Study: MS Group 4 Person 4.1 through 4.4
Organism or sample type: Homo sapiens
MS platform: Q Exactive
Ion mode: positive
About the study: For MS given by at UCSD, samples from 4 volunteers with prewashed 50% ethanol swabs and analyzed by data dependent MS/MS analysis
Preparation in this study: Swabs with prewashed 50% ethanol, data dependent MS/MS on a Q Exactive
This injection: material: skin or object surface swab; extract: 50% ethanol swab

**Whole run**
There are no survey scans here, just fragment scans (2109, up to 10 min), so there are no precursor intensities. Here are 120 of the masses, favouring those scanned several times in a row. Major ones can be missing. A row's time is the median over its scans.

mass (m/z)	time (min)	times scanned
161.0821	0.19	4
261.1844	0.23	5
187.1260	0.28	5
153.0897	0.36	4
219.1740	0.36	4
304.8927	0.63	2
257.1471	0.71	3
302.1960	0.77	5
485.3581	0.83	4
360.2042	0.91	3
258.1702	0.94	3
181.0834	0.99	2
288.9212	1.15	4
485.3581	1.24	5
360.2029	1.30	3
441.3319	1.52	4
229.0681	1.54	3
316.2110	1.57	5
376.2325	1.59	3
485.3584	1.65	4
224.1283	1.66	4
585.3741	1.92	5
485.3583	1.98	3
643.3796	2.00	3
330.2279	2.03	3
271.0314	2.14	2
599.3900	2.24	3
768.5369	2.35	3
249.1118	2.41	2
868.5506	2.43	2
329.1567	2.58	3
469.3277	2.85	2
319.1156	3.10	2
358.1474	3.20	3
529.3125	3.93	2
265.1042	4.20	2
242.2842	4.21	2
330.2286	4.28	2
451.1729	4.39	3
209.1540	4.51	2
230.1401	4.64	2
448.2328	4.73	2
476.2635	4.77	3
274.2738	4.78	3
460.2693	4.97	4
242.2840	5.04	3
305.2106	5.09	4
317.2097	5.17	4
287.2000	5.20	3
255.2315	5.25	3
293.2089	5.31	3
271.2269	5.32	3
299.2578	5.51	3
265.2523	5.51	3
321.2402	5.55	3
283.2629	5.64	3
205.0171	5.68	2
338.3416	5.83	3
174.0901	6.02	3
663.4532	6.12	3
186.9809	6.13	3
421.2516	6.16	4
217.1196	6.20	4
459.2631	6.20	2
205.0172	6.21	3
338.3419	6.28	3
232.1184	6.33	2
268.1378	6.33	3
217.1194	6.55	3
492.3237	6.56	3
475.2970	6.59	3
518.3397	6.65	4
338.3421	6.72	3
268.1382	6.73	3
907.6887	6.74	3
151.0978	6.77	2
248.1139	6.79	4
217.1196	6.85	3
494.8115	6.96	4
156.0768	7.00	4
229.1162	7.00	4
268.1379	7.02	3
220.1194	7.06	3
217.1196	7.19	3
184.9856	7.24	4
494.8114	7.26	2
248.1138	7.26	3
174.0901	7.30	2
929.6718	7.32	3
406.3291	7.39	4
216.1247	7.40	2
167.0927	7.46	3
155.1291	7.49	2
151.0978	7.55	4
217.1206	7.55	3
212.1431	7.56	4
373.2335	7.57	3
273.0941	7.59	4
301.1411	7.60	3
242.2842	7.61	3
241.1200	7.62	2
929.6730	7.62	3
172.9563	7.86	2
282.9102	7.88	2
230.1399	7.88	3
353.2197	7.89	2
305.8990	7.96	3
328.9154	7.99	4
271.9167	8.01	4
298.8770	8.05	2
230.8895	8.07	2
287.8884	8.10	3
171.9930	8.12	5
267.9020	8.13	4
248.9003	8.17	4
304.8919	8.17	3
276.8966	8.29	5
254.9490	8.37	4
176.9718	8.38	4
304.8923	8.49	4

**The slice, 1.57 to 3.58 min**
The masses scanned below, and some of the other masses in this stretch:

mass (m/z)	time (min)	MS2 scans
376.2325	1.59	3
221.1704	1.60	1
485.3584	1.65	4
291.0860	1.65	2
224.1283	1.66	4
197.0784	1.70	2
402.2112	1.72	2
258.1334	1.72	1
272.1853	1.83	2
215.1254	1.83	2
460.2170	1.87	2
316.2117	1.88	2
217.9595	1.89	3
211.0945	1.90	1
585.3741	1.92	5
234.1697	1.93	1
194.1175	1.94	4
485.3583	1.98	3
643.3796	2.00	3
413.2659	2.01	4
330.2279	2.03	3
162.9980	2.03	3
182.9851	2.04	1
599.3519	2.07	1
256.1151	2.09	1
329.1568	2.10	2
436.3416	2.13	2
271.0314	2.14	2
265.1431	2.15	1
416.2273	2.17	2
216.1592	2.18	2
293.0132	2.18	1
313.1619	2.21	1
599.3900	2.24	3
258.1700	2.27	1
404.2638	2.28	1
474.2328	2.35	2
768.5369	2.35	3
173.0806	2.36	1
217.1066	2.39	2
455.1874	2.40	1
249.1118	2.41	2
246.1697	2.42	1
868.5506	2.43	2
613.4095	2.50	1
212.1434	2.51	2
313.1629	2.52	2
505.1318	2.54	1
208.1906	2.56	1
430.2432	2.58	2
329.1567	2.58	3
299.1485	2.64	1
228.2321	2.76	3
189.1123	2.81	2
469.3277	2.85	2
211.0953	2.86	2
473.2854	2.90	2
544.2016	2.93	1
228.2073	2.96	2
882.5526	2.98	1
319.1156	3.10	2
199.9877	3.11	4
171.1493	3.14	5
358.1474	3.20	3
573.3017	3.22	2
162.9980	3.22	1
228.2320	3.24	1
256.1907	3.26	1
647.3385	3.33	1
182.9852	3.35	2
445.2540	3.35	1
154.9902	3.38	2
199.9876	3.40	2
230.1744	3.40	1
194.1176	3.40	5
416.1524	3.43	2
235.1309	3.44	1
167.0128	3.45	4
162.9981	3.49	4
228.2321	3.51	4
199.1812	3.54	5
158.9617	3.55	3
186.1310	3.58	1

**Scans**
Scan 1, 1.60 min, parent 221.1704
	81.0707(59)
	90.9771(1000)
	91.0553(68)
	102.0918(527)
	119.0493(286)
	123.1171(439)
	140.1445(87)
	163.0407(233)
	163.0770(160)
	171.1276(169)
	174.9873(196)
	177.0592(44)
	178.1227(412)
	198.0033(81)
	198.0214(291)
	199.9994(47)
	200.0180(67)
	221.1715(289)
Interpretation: Fragments with one fitting formula: 102.0918 C5H12NO+. No formula scored well. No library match.

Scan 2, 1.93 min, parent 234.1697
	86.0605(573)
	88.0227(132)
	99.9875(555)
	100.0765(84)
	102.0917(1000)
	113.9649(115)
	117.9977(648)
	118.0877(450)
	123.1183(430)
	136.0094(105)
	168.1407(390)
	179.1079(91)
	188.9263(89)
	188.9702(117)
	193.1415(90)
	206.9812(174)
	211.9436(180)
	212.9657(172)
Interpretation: The ion is C11H24NO4+. Some main peaks are unassigned, so the spectrum may be mixed.

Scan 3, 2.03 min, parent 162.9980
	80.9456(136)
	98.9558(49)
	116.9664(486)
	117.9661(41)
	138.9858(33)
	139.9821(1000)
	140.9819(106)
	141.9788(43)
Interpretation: Reads as inorganic or metal-containing ion.

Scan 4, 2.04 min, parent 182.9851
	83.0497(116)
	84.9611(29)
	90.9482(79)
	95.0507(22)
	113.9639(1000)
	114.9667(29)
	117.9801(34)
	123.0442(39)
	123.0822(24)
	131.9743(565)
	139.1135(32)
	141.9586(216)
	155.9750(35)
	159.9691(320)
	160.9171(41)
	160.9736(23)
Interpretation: Reads as inorganic or metal-containing ion.

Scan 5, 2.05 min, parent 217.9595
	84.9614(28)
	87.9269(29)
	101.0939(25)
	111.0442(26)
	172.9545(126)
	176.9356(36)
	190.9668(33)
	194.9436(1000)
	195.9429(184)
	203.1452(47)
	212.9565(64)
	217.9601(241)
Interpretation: Reads as inorganic or metal-containing ion.

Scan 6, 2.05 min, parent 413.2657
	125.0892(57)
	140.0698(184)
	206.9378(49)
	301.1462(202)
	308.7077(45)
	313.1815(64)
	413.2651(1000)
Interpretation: The ion is C24H38NaO4+. A better scan would help confirm this.

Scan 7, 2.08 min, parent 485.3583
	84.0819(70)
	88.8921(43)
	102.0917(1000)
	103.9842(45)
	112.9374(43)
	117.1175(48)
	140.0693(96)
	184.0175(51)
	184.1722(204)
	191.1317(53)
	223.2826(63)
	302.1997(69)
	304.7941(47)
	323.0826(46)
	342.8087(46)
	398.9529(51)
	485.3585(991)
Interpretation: Tentatively CC1(C)CC(OC(=O)CCC(=O)OC2CC(C)(C)N(CCO)C(C)(C)C2)CC(C)(C)N1CCO (C26H48N2O6, [M+H]+). A better scan would help confirm this.
Ranked candidates for C26H48N2O6 [M+H]+: 67% CC1(C)CC(OC(=O)CCC(=O)OC2CC(C)(C)N(CCO)C(C)(C)C2)CC(C)(C)N1CCO; 4% CCON1C(C)(C)CC(OC(=O)CCC(=O)OC2CC(C)(C)N(OCC)C(C)(C)C2)CC1(C)C; 29% not listed

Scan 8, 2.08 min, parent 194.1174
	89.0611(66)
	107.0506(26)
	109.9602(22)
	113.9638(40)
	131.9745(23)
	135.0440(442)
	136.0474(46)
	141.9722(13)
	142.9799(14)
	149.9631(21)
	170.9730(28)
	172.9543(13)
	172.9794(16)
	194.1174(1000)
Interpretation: Precursor loses C3H9N to 135.0440. The ion is C11H16NO2+. A better scan would help confirm this.

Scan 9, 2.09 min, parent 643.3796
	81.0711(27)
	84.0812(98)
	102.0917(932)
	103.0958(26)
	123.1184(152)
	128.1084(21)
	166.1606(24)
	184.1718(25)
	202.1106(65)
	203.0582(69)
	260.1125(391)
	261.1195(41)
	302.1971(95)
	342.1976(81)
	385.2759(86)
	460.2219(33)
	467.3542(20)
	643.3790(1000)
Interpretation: Fragments with one fitting formula: 102.0917 C5H12NO+, 84.0812 C5H10N+. Tentative formulas, best first: C32H55N2O11+ 0.17. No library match.

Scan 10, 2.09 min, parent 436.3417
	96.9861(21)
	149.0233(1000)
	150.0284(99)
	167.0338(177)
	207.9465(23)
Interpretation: Likely formula C26H42O4 ([M+NH4]+, ion C26H46NO4+). Likely class: Benzene and substituted derivatives.
Ranked candidates for C26H42O4 [M+NH4]+: 10% Dinonyl phthalate, CCCCCCCCCOC(=O)c1ccccc1C(=O)OCCCCCCCCC; 3% dinonan-2-yl benzene-1,3-dicarboxylate, CCCCCCCC(C)OC(=O)c1cccc(C(=O)OC(C)CCCCCCC)c1; 3% Di(2,6-dimethyl-4-heptyl) phthalate, CC(C)CC(CC(C)C)OC(=O)c1ccccc1C(=O)OC(CC(C)C)CC(C)C; 84% not listed

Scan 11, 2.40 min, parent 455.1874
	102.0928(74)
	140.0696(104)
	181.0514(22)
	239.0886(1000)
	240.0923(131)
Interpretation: [2M+Na]+ of C10H16O5, probably Lactone G (AA-DEG), O=C1CCCCC(=O)OCCOCCO1. Another ion of the same compound would help confirm this.

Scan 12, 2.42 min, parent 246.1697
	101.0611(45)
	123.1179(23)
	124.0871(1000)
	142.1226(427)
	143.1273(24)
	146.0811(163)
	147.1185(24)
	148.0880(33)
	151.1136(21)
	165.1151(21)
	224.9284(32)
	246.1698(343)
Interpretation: Fragments with one fitting formula: 146.0811 C6H12NO3+, 124.0871 C6H10N3+. No formula scored well. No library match.

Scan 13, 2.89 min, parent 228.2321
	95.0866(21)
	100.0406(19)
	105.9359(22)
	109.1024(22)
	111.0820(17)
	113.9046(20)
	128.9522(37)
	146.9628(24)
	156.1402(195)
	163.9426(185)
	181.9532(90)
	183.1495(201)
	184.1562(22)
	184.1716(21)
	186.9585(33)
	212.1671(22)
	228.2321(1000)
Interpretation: Reads as inorganic or metal-containing ion. A better scan would help confirm this.

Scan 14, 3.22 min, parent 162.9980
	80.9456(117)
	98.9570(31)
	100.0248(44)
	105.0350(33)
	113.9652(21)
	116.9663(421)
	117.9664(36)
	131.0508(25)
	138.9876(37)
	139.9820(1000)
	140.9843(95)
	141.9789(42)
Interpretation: Reads as inorganic or metal-containing ion.

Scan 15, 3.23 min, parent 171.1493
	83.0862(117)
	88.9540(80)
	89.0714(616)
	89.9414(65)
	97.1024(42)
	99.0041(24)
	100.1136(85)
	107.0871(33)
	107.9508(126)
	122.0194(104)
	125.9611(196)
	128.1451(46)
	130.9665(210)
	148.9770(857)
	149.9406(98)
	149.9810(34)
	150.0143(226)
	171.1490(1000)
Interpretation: Ion formula probably C9H19N2O+. The call may need more than this one scan.

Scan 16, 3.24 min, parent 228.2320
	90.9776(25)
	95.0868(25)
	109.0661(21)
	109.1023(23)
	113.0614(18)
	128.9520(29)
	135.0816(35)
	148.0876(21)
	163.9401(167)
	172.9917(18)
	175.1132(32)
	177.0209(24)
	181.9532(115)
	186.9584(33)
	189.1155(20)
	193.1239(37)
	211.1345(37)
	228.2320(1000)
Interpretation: Reads as inorganic or metal-containing ion. A better scan would help confirm this.

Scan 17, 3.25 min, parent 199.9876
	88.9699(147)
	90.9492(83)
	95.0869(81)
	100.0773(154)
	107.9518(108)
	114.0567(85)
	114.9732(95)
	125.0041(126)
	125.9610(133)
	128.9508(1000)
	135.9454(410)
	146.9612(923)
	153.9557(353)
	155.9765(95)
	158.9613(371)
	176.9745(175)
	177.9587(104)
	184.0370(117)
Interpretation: Reads as inorganic or metal-containing ion.

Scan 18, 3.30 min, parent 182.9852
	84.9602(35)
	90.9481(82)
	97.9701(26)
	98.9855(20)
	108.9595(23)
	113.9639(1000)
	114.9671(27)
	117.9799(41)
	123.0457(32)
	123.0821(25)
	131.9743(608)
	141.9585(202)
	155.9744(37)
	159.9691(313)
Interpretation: Reads as inorganic or metal-containing ion.

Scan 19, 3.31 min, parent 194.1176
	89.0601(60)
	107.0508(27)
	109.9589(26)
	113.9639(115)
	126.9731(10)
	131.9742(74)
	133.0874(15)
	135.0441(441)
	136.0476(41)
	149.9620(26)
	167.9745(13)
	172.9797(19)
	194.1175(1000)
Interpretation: Precursor loses C3H9N to 135.0441. Ion formula probably C11H16NO2+.
Ranked candidates for C11H16NO2 [M]+: 12% (4-carboxyphenyl)methyl-trimethylazanium, C[N+](C)(C)Cc1ccc(C(=O)O)cc1; 88% not listed

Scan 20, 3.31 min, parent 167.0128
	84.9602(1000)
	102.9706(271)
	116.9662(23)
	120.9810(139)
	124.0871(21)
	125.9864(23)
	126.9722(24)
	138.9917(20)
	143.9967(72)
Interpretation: Reads as inorganic or metal-containing ion.

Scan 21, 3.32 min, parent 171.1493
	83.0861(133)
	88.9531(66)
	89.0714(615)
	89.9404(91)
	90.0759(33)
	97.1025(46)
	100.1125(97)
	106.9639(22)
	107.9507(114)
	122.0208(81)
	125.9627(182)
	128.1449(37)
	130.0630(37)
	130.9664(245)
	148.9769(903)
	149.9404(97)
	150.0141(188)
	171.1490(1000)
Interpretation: Ion formula probably C9H19N2O+. The call may need more than this one scan.

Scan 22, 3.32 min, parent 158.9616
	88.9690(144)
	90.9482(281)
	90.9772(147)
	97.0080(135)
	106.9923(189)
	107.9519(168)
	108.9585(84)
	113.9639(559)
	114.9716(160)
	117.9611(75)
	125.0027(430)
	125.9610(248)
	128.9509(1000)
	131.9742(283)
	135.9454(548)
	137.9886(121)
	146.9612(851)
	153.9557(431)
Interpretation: Reads as salt cluster ion.

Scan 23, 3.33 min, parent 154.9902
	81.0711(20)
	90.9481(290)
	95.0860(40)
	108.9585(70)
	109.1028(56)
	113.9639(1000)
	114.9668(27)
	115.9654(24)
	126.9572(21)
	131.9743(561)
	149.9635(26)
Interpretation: Likely iron adduct ion: FeC4H7N2O+.

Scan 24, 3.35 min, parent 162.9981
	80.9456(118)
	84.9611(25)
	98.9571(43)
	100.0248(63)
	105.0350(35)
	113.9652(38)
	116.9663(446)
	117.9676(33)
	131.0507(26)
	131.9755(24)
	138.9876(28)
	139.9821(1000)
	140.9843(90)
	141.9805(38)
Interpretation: Reads as inorganic or metal-containing ion.

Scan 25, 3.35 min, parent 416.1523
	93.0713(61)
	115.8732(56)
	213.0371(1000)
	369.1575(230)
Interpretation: Ion formula probably C22H26NO5S+.

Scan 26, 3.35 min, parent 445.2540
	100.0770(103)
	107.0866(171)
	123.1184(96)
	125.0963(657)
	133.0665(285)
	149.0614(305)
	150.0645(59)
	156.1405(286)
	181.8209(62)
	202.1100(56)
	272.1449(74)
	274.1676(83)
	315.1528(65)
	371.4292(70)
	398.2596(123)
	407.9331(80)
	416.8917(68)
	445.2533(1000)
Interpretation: Fragments with one fitting formula: 125.0963 C8H13O+. No formula scored well. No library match.

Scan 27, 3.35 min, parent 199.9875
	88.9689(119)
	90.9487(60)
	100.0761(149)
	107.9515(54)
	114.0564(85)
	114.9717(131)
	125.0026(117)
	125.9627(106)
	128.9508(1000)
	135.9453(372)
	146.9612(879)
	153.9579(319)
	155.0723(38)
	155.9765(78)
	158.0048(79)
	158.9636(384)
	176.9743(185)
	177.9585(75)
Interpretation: Reads as inorganic or metal-containing ion.

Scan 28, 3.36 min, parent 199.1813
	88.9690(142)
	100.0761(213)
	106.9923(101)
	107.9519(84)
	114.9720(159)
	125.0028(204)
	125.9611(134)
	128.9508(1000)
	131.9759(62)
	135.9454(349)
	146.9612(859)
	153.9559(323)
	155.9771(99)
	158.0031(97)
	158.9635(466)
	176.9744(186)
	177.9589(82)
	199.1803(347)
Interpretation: Ion formula probably C11H23N2O+. The call may need more than this one scan. Some main peaks are unassigned, so the spectrum may be mixed.

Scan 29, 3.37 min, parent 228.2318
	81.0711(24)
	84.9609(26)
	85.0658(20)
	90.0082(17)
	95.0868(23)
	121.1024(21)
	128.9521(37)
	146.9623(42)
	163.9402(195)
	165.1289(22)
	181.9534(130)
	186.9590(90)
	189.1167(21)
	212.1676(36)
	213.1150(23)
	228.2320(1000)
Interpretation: Reads as inorganic or metal-containing ion.

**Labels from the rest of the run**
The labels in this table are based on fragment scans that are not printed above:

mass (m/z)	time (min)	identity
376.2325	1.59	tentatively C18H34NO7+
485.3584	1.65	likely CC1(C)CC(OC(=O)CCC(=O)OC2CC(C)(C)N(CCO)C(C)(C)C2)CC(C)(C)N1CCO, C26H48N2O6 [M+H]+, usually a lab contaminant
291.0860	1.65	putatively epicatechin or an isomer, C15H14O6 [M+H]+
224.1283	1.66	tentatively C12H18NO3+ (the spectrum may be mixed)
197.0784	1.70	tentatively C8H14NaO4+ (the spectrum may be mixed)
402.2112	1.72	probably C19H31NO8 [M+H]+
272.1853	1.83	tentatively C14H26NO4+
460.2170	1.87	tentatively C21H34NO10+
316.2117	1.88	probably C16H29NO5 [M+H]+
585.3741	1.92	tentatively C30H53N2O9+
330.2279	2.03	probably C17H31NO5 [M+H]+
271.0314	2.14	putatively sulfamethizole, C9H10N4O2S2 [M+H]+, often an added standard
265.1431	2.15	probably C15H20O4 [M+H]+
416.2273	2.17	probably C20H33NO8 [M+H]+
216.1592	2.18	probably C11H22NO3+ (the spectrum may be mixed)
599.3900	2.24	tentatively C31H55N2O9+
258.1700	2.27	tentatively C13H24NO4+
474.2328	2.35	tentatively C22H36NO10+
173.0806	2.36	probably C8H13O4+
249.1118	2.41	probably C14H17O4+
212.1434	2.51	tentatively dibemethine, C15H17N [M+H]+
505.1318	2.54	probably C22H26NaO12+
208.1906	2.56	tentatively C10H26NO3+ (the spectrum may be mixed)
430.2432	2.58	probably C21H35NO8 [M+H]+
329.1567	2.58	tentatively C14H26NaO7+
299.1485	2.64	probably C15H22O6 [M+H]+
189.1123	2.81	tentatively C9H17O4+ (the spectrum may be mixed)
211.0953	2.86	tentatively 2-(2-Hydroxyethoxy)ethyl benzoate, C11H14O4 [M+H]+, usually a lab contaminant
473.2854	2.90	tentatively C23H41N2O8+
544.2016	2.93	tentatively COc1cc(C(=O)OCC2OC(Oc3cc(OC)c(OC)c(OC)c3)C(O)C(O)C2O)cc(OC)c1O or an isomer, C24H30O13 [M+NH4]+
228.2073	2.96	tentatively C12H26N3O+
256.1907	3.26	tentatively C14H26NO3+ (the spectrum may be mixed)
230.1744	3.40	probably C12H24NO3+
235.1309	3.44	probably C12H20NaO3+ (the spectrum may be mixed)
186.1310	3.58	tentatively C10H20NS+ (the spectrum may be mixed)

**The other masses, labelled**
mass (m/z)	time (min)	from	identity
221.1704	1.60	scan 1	unlabelled
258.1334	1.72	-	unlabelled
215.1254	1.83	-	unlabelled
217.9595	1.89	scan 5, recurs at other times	probably an inorganic or metal-containing ion (perhaps background, or a peak's tail)
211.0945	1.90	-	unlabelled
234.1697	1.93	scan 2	probably C11H24NO4+ (the spectrum may be mixed)
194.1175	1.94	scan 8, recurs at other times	probably C11H16NO2+ (perhaps background, or a peak's tail)
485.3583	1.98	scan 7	tentatively CC1(C)CC(OC(=O)CCC(=O)OC2CC(C)(C)N(CCO)C(C)(C)C2)CC(C)(C)N1CCO, C26H48N2O6 [M+H]+, usually a lab contaminant
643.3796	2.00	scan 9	unlabelled
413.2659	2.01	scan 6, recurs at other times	probably C24H38NaO4+ (perhaps background, or a peak's tail)
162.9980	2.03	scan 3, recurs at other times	probably an inorganic or metal-containing ion (perhaps background, or a peak's tail)
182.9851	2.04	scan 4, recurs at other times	probably an inorganic or metal-containing ion (perhaps background, or a peak's tail)
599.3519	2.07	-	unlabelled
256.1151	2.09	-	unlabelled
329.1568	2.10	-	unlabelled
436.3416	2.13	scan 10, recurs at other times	probably C26H42O4 [M+NH4]+ (perhaps background, or a peak's tail)
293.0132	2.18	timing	probably [M+Na]+ of the molecule that gives 271.0314 (putatively sulfamethizole), often an added standard
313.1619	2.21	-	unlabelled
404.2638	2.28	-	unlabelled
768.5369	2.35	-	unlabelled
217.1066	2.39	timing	probably [M+H]+ of the molecule that gives 455.1874 (likely Lactone G (AA-DEG)), usually a lab contaminant
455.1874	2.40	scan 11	likely Lactone G (AA-DEG), C10H16O5 [2M+Na]+, usually a lab contaminant
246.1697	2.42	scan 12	unlabelled
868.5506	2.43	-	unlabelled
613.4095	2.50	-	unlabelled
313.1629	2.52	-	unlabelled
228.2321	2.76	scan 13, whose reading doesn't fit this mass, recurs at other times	unlabelled (perhaps background, or a peak's tail)
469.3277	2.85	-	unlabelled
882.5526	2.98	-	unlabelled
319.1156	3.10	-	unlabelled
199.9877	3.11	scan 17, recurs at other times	probably an inorganic or metal-containing ion (perhaps background, or a peak's tail)
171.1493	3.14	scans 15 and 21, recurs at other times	tentatively C9H19N2O+ (perhaps background, or a peak's tail)
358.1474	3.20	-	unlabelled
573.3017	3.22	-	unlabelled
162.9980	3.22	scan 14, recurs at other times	probably an inorganic or metal-containing ion (perhaps background, or a peak's tail)
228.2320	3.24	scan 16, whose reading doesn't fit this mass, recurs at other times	unlabelled (perhaps background, or a peak's tail)
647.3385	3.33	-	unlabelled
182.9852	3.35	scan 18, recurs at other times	probably an inorganic or metal-containing ion (perhaps background, or a peak's tail)
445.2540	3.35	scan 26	unlabelled
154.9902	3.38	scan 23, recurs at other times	probably an iron adduct ion (perhaps background, or a peak's tail)
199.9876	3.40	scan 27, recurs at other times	probably an inorganic or metal-containing ion (perhaps background, or a peak's tail)
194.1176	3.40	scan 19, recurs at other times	tentatively C11H16NO2+ (perhaps background, or a peak's tail)
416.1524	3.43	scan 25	tentatively C22H26NO5S+
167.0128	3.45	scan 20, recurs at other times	probably an inorganic or metal-containing ion (perhaps background, or a peak's tail)
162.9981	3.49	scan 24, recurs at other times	probably an inorganic or metal-containing ion (perhaps background, or a peak's tail)
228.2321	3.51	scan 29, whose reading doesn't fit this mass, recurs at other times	unlabelled (perhaps background, or a peak's tail)
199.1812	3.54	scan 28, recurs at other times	tentatively C11H23N2O+ (the spectrum may be mixed) (perhaps background, or a peak's tail)
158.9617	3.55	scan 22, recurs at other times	probably a salt cluster ion (perhaps background, or a peak's tail)

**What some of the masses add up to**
- At 2.14 min, 2 masses probably come from one molecule, putatively sulfamethizole (C9H10N4O2S2), often an added standard: 271.0314 [M+H]+ and 293.0132 [M+Na]+.
- At 2.40 min, 2 masses probably come from one molecule, likely Lactone G (AA-DEG) (C10H16O5), usually a lab contaminant: 455.1874 [2M+Na]+ and 217.1066 [M+H]+.